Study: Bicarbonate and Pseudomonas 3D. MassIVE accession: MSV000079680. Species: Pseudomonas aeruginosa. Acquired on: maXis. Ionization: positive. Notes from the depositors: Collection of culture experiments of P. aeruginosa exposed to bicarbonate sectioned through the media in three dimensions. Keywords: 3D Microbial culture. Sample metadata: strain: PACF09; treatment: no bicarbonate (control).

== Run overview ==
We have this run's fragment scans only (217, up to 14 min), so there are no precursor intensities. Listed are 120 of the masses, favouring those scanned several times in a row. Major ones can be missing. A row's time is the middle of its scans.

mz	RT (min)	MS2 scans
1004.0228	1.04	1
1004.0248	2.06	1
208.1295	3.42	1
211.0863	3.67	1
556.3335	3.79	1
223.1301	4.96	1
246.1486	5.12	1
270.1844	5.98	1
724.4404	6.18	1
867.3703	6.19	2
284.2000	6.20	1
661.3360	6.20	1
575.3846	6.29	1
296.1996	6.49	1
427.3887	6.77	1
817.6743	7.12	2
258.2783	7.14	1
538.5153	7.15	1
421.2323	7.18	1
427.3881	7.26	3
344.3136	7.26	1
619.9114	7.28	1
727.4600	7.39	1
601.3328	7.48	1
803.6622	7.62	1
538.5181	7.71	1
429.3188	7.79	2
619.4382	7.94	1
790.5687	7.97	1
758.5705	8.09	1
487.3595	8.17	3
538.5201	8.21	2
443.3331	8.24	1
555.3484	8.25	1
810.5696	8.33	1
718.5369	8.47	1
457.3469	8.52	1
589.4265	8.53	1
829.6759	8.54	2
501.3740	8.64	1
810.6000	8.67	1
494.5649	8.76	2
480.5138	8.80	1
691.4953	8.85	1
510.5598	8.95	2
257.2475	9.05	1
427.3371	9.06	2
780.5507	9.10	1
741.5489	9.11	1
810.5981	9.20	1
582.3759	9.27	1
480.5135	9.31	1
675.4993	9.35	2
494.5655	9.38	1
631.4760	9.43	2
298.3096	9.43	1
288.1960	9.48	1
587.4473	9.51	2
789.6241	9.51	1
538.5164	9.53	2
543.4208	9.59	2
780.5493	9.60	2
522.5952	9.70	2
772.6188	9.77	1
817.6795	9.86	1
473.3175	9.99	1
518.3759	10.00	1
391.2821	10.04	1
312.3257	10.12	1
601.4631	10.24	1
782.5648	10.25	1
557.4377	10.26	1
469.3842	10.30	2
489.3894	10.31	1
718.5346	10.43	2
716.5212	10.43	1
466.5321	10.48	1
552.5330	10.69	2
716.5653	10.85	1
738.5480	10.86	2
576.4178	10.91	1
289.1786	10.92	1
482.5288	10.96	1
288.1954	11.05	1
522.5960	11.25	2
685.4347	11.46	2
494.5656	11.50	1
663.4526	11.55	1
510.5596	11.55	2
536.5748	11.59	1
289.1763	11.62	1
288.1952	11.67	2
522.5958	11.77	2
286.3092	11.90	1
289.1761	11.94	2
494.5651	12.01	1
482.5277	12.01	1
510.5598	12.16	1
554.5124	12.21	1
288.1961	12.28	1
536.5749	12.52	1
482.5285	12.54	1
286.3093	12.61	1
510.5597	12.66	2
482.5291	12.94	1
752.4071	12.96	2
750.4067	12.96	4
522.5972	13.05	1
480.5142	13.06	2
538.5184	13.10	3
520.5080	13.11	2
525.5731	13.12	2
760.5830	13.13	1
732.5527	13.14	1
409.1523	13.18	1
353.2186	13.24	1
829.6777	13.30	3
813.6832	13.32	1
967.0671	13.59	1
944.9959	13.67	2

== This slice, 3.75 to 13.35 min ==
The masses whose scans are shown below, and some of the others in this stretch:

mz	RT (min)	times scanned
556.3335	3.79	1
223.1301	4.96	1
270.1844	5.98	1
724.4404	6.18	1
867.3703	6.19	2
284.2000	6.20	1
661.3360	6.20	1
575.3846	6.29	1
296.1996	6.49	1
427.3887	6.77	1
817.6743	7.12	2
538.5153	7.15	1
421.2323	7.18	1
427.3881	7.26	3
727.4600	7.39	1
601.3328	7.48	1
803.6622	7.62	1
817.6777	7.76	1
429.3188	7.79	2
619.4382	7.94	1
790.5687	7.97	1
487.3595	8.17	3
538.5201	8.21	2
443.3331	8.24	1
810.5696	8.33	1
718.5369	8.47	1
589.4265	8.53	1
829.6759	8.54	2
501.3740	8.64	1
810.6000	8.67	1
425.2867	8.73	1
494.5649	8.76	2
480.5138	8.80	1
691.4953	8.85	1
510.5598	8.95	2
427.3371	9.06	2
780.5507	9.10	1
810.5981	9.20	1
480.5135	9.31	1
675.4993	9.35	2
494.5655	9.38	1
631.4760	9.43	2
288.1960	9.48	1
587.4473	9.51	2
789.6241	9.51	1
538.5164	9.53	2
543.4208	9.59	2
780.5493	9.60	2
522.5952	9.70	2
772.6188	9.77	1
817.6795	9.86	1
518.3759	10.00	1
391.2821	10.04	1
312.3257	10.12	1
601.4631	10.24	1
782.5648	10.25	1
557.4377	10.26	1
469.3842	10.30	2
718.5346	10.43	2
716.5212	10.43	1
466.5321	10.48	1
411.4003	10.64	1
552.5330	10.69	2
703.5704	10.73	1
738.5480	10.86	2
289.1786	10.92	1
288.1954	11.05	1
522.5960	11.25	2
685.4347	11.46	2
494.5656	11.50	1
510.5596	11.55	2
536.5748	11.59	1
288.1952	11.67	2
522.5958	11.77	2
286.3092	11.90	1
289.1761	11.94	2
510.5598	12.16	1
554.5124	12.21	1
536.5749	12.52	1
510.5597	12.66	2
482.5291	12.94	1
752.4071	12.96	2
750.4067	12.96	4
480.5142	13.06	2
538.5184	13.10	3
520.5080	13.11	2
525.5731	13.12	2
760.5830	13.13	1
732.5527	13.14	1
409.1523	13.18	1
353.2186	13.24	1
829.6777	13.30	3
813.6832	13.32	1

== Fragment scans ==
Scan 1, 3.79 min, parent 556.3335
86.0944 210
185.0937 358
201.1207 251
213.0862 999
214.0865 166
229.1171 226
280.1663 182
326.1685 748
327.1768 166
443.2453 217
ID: Tentative composition C26H46N5O8+. This scan alone may not settle the call.
Peaks: 185.0937 C11H11N3+•; 213.0862 C9H13N2O4+; 214.0865 C13H12NO2+; 229.1171 C10H17N2O4+; 280.1663 C14H22N3O3+; 327.1768 C12H27N2O8+

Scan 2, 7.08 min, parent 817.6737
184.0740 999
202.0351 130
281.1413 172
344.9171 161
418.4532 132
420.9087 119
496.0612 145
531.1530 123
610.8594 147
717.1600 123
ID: Tentative composition C46H94N2O7P+. This scan alone may not settle the call.

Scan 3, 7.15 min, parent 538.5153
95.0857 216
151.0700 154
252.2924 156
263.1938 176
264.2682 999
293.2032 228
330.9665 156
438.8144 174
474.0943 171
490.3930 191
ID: Tentative composition C34H68NO3+. This scan alone may not settle the call. Much of the strong signal is not assigned to this ion.

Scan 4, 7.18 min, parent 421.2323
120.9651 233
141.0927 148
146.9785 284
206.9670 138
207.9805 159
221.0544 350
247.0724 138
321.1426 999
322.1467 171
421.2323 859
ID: [M+Na]+ of C18H39O7P; best candidate, uncertain: Tri(butoxyethyl)phosphate, CCCCOCCOP(=O)(OCCOCCCC)OCCOCCCC.

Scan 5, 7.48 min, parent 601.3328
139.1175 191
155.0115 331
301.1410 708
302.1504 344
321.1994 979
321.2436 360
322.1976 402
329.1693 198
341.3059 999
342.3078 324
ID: Tentatively the lipid LPI 18:0 (C27H53O12P, [M+H]+).
Peaks: 321.2436 C20H33O3+; 329.1693 C13H30O7P+; 341.3059 C21H41O3+

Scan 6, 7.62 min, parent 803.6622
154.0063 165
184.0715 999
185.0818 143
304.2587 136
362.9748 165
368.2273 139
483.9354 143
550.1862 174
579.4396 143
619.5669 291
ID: Tentative composition C45H92N2O7P+. This scan alone may not settle the call.

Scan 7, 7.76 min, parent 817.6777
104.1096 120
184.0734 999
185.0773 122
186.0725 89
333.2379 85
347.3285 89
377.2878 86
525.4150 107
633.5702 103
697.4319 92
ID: Probably PC O-38:2, C46H90NO7P, as [M+NH4]+.
Peaks: 184.0734 C5H15NO4P+

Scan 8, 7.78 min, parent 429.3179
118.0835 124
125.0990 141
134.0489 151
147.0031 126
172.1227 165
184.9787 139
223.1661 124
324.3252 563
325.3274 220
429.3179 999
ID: No confident match or formula.

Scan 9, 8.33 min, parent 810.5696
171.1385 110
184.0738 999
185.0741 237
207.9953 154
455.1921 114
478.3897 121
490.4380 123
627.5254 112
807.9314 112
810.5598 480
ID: Tentative composition C45H81NO9P+. This scan alone may not settle the call.
Peaks: 171.1385 C10H19O2+; 184.0738 C5H15NO4P+; 478.3897 C29H52NO4+; 810.5598 precursor

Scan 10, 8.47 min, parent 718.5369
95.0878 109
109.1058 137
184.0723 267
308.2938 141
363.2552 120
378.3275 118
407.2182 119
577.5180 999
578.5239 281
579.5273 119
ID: Composition C39H77NO8P+; not identified further. Class: Glycerophospholipids.
Peaks: 184.0723 C5H15NO4P+; 308.2938 C20H38NO+; 407.2182 C19H36O7P+; 577.5180 C37H69O4+

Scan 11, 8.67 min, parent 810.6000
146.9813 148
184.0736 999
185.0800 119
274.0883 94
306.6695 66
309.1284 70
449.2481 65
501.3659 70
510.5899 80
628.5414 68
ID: C46H85NO8P+; most likely C46H84NO8P as [M+H]+. No structure assigned. Class: Glycerophospholipids.
Peaks: 184.0736 C5H15NO4P+; 185.0800 C9H13O4+; 309.1284 C23H17O+

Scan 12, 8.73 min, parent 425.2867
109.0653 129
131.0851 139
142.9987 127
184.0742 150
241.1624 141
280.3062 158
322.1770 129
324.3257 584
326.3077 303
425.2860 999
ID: Low-mass fragments fit 131.0851 C10H11+, 109.0653 C7H9O+.

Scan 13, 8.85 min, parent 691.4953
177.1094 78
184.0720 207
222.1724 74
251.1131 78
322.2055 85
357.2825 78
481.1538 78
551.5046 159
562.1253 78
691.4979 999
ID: No confident match or formula.

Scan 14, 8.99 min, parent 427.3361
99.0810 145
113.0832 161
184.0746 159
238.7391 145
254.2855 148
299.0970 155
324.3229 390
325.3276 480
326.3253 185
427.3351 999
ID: Low-mass fragments fit 99.0810 C6H11O+.

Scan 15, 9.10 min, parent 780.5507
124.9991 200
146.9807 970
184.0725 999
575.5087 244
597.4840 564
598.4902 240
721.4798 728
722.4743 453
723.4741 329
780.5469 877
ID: Tentative composition C42H80NNaO8P+. Class: Glycerophospholipids.
Peaks: 146.9807 C2H5NaO4P+; 721.4798 C39H71NaO8P+ (loss of C3H9N); 722.4743 C38H70NNaO8P+ (loss of C4H10); 723.4741 C38H71NNaO8P+•; 780.5469 precursor

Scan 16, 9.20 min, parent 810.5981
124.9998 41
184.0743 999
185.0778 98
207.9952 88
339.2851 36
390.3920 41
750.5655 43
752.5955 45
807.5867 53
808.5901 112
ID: PC 38:4, C46H84NO8P, [M+H]+; phosphatidylcholine by its class-specific fragments. Sum composition; the individual chains are not resolved.
Peaks: 124.9998 C2H6O4P+; 752.5955 C44H83NO6P+ (loss of C2H2O2)

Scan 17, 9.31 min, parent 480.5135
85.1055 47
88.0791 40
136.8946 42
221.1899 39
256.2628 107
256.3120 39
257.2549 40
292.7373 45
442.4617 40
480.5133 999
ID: Tentative composition C32H66NO+.

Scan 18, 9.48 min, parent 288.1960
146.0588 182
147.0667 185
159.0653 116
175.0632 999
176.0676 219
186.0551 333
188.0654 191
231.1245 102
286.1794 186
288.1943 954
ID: Composition C18H26NO2+; not identified further. Class: Quinolines and derivatives.
Peaks: 146.0588 C9H8NO+; 147.0667 C9H9NO+•; 175.0632 C10H9NO2+•; 231.1245 C14H17NO2+•; 288.1943 precursor

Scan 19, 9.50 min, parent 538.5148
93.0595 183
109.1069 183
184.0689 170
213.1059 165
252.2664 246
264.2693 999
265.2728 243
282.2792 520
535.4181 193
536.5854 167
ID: Tentative composition C34H68NO3+. This scan alone may not settle the call. Much of the strong signal is not assigned to this ion.

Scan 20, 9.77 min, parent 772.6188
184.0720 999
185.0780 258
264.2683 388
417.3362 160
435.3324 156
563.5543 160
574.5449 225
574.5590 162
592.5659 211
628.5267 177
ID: [M+H]+ of PC O-36:2, C44H86NO7P (rule-based lipid annotation). Only the total of carbons and double bonds is known.
Peaks: 184.0720 C5H15NO4P+; 264.2683 C18H34N+; 417.3362 C27H45O3+; 563.5543 C41H71+; 592.5659 C38H74NO3+

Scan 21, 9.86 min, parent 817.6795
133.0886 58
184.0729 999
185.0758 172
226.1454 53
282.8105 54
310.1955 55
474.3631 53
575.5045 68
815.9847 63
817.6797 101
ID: Tentative composition C46H94N2O7P+. Class: Glycerophospholipids.
Peaks: 184.0729 C5H15NO4P+; 817.6797 precursor

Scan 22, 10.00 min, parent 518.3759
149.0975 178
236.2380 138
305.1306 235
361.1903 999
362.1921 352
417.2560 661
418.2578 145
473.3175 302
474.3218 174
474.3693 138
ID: Losses from the precursor: C2H7N to 473.3175.

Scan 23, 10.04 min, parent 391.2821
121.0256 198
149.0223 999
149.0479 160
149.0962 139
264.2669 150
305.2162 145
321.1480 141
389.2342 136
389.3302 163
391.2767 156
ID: Tentative composition C24H39O4+. This scan alone may not settle the call.

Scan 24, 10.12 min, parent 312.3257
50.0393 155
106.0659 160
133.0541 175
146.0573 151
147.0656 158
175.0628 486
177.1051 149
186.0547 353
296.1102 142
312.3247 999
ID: Low-mass fragments fit 106.0659 C7H8N+.

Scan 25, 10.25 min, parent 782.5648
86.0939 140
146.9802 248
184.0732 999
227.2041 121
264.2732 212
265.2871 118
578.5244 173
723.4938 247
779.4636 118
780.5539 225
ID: Probably PC 36:4, C44H80NO8P, as [M+H]+. This scan alone may not settle the call.
Peaks: 184.0732 C5H15NO4P+; 265.2871 C19H37+; 723.4938 C41H72O8P+ (loss of C3H9N)

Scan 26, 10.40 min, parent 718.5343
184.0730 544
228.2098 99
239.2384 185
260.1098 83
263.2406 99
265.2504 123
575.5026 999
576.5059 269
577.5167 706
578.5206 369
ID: Composition C39H77NO8P+; not identified further. Class: Glycerophospholipids.
Peaks: 184.0730 C5H15NO4P+; 239.2384 C16H31O+; 265.2504 C18H33O+; 575.5026 C37H67O4+; 577.5167 C37H69O4+

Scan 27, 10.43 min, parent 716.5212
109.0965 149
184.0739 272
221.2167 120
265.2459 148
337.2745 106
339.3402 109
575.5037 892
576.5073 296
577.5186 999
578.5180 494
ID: Composition C39H75NO8P+; not identified further. Class: Glycerophospholipids.
Peaks: 184.0739 C5H15NO4P+; 337.2745 C21H37O3+; 575.5037 C37H67O4+; 577.5186 C37H69O4+

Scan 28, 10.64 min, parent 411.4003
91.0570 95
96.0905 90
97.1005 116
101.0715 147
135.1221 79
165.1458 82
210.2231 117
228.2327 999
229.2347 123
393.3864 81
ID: Low-mass fragments fit 101.0715 C4H9N2O+, 97.1005 C7H13+.

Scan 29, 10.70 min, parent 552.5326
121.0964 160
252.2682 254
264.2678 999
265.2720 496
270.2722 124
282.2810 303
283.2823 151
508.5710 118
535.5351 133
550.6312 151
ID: Lipid: Cer 18:1;O2/17:0 (C35H69NO3, [M+H]+). Double-bond positions are not determined.
Peaks: 252.2682 C17H34N+; 264.2678 C18H34N+

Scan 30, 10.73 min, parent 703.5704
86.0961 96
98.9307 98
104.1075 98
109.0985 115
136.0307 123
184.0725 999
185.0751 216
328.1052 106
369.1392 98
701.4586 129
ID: Tentatively the lipid SM 34:1;O2 (C39H79N2O6P, [M+H]+).
Peaks: 86.0961 C5H12N+; 104.1075 C5H14NO+; 184.0725 C5H15NO4P+

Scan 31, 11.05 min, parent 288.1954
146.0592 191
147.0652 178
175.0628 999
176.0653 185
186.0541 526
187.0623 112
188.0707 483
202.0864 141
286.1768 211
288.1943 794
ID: Composition C18H26NO2+; not identified further. Class: Quinolines and derivatives.
Peaks: 146.0592 C9H8NO+; 175.0628 C10H9NO2+•; 188.0707 C11H10NO2+; 202.0864 C12H12NO2+ (loss of C6H14); 288.1943 precursor

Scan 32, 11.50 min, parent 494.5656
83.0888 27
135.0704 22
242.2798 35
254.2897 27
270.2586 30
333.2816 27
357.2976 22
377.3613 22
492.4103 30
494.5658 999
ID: Tentative composition C34H72N+.

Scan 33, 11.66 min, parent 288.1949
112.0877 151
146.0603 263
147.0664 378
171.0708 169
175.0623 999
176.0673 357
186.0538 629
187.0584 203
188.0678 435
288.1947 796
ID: Composition C18H26NO2+; not identified further. Much of the strong signal is not assigned to this ion.

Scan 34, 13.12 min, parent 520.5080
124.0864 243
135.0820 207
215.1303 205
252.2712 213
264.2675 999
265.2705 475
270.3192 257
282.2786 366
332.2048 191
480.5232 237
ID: [M+H-H2O]+ of Cer 18:1;O2/16:0, C34H67NO3 (rule-based lipid annotation). Double-bond positions are not determined.
Peaks: 264.2675 C18H34N+; 282.2786 C18H36NO+

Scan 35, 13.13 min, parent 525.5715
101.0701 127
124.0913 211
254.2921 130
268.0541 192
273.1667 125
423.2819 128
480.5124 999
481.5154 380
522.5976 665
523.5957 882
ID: Losses from the precursor: C2H7N to 480.5124. Low-mass fragments fit 101.0701 C4H9N2O+.

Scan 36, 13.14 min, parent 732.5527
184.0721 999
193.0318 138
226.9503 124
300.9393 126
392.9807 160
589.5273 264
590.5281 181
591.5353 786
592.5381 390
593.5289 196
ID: Composition C40H79NO8P+; not identified further. Class: Glycerophospholipids.
Peaks: 184.0721 C5H15NO4P+; 590.5281 C34H73NO4P+; 591.5353 C38H71O4+

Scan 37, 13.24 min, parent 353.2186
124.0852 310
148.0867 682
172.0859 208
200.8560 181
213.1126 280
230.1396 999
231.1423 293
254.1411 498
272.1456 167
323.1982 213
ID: Ranked ion formulas (unconfirmed): C17H29N4O4+ 0.15.

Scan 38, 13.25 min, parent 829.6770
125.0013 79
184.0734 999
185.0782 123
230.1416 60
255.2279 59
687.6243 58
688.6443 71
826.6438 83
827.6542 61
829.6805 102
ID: Tentative composition C47H94N2O7P+.
Peaks: 184.0734 C5H15NO4P+; 829.6805 precursor

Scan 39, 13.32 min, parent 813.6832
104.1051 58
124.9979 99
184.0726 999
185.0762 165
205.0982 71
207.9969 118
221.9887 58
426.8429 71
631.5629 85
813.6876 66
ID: Level 3: SM 42:2;O2 | C47H93N2O6P | [M+H]+.
Peaks: 124.9979 C4HN2O3+; 184.0726 C5H15NO4P+; 813.6876 precursor

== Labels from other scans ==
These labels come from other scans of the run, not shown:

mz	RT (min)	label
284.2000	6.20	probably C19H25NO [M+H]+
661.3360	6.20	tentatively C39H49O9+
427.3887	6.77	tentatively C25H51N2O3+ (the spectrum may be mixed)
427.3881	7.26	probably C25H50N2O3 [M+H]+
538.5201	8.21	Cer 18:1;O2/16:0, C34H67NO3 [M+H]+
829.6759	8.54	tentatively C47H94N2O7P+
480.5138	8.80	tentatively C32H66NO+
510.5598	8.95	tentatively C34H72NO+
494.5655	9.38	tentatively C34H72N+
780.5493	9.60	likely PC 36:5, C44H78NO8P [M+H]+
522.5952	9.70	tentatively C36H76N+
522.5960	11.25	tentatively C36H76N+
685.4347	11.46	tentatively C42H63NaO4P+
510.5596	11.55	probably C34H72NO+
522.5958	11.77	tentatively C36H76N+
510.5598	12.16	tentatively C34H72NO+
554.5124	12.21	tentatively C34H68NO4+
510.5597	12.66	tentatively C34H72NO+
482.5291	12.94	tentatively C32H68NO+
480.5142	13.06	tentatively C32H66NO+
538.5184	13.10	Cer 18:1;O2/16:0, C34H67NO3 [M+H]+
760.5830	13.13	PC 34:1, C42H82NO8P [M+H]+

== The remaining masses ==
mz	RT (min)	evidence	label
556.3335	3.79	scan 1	tentatively C26H46N5O8+
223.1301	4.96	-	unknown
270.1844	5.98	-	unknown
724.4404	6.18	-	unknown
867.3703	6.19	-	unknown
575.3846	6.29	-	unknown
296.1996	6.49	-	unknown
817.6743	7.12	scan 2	tentatively C46H94N2O7P+
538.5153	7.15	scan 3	tentatively C34H68NO3+ (the spectrum may be mixed)
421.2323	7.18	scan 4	tentatively Tri(butoxyethyl)phosphate, C18H39O7P [M+Na]+, usually a lab contaminant
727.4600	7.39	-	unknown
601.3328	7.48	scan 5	tentatively LPI 18:0, C27H53O12P [M+H]+
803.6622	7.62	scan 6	tentatively C45H92N2O7P+
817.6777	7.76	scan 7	likely PC O-38:2, C46H90NO7P [M+NH4]+
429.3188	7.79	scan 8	unknown
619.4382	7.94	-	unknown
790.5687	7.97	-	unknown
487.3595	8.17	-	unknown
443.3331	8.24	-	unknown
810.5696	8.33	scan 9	tentatively C45H81NO9P+
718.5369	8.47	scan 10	C39H77NO8P+
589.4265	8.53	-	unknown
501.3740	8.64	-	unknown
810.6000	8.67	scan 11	probably C46H84NO8P [M+H]+
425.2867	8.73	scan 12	unknown
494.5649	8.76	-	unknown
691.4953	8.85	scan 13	unknown
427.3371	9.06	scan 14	unknown
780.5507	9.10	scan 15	tentatively C42H80NNaO8P+
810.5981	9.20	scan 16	PC 38:4, C46H84NO8P [M+H]+
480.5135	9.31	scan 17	tentatively C32H66NO+
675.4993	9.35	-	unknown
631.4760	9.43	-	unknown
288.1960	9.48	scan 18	C18H26NO2+
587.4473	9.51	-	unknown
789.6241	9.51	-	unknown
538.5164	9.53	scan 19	tentatively C34H68NO3+ (the spectrum may be mixed)
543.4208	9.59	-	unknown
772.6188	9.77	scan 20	PC O-36:2, C44H86NO7P [M+H]+
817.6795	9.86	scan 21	tentatively C46H94N2O7P+
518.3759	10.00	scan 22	unknown
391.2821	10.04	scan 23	tentatively C24H39O4+
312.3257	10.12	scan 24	unknown
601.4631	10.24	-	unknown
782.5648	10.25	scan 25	likely PC 36:4, C44H80NO8P [M+H]+
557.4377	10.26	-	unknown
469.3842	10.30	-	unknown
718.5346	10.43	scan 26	C39H77NO8P+
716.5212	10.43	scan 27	C39H75NO8P+
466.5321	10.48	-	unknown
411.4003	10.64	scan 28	unknown
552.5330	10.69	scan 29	Cer 18:1;O2/17:0, C35H69NO3 [M+H]+
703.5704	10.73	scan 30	tentatively SM 34:1;O2, C39H79N2O6P [M+H]+
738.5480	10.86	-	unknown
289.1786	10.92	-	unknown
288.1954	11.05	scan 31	C18H26NO2+
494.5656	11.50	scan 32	tentatively C34H72N+
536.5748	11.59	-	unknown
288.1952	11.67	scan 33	probably C18H26NO2+ (the spectrum may be mixed)
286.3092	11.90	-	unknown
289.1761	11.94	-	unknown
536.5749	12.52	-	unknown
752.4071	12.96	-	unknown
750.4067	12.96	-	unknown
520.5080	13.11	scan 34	Cer 18:1;O2/16:0, C34H67NO3 [M+H-H2O]+
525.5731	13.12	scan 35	unknown
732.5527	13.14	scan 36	C40H79NO8P+
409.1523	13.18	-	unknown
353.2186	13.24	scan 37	unknown
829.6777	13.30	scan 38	tentatively C47H94N2O7P+
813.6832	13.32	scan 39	SM 42:2;O2, C47H93N2O6P [M+H]+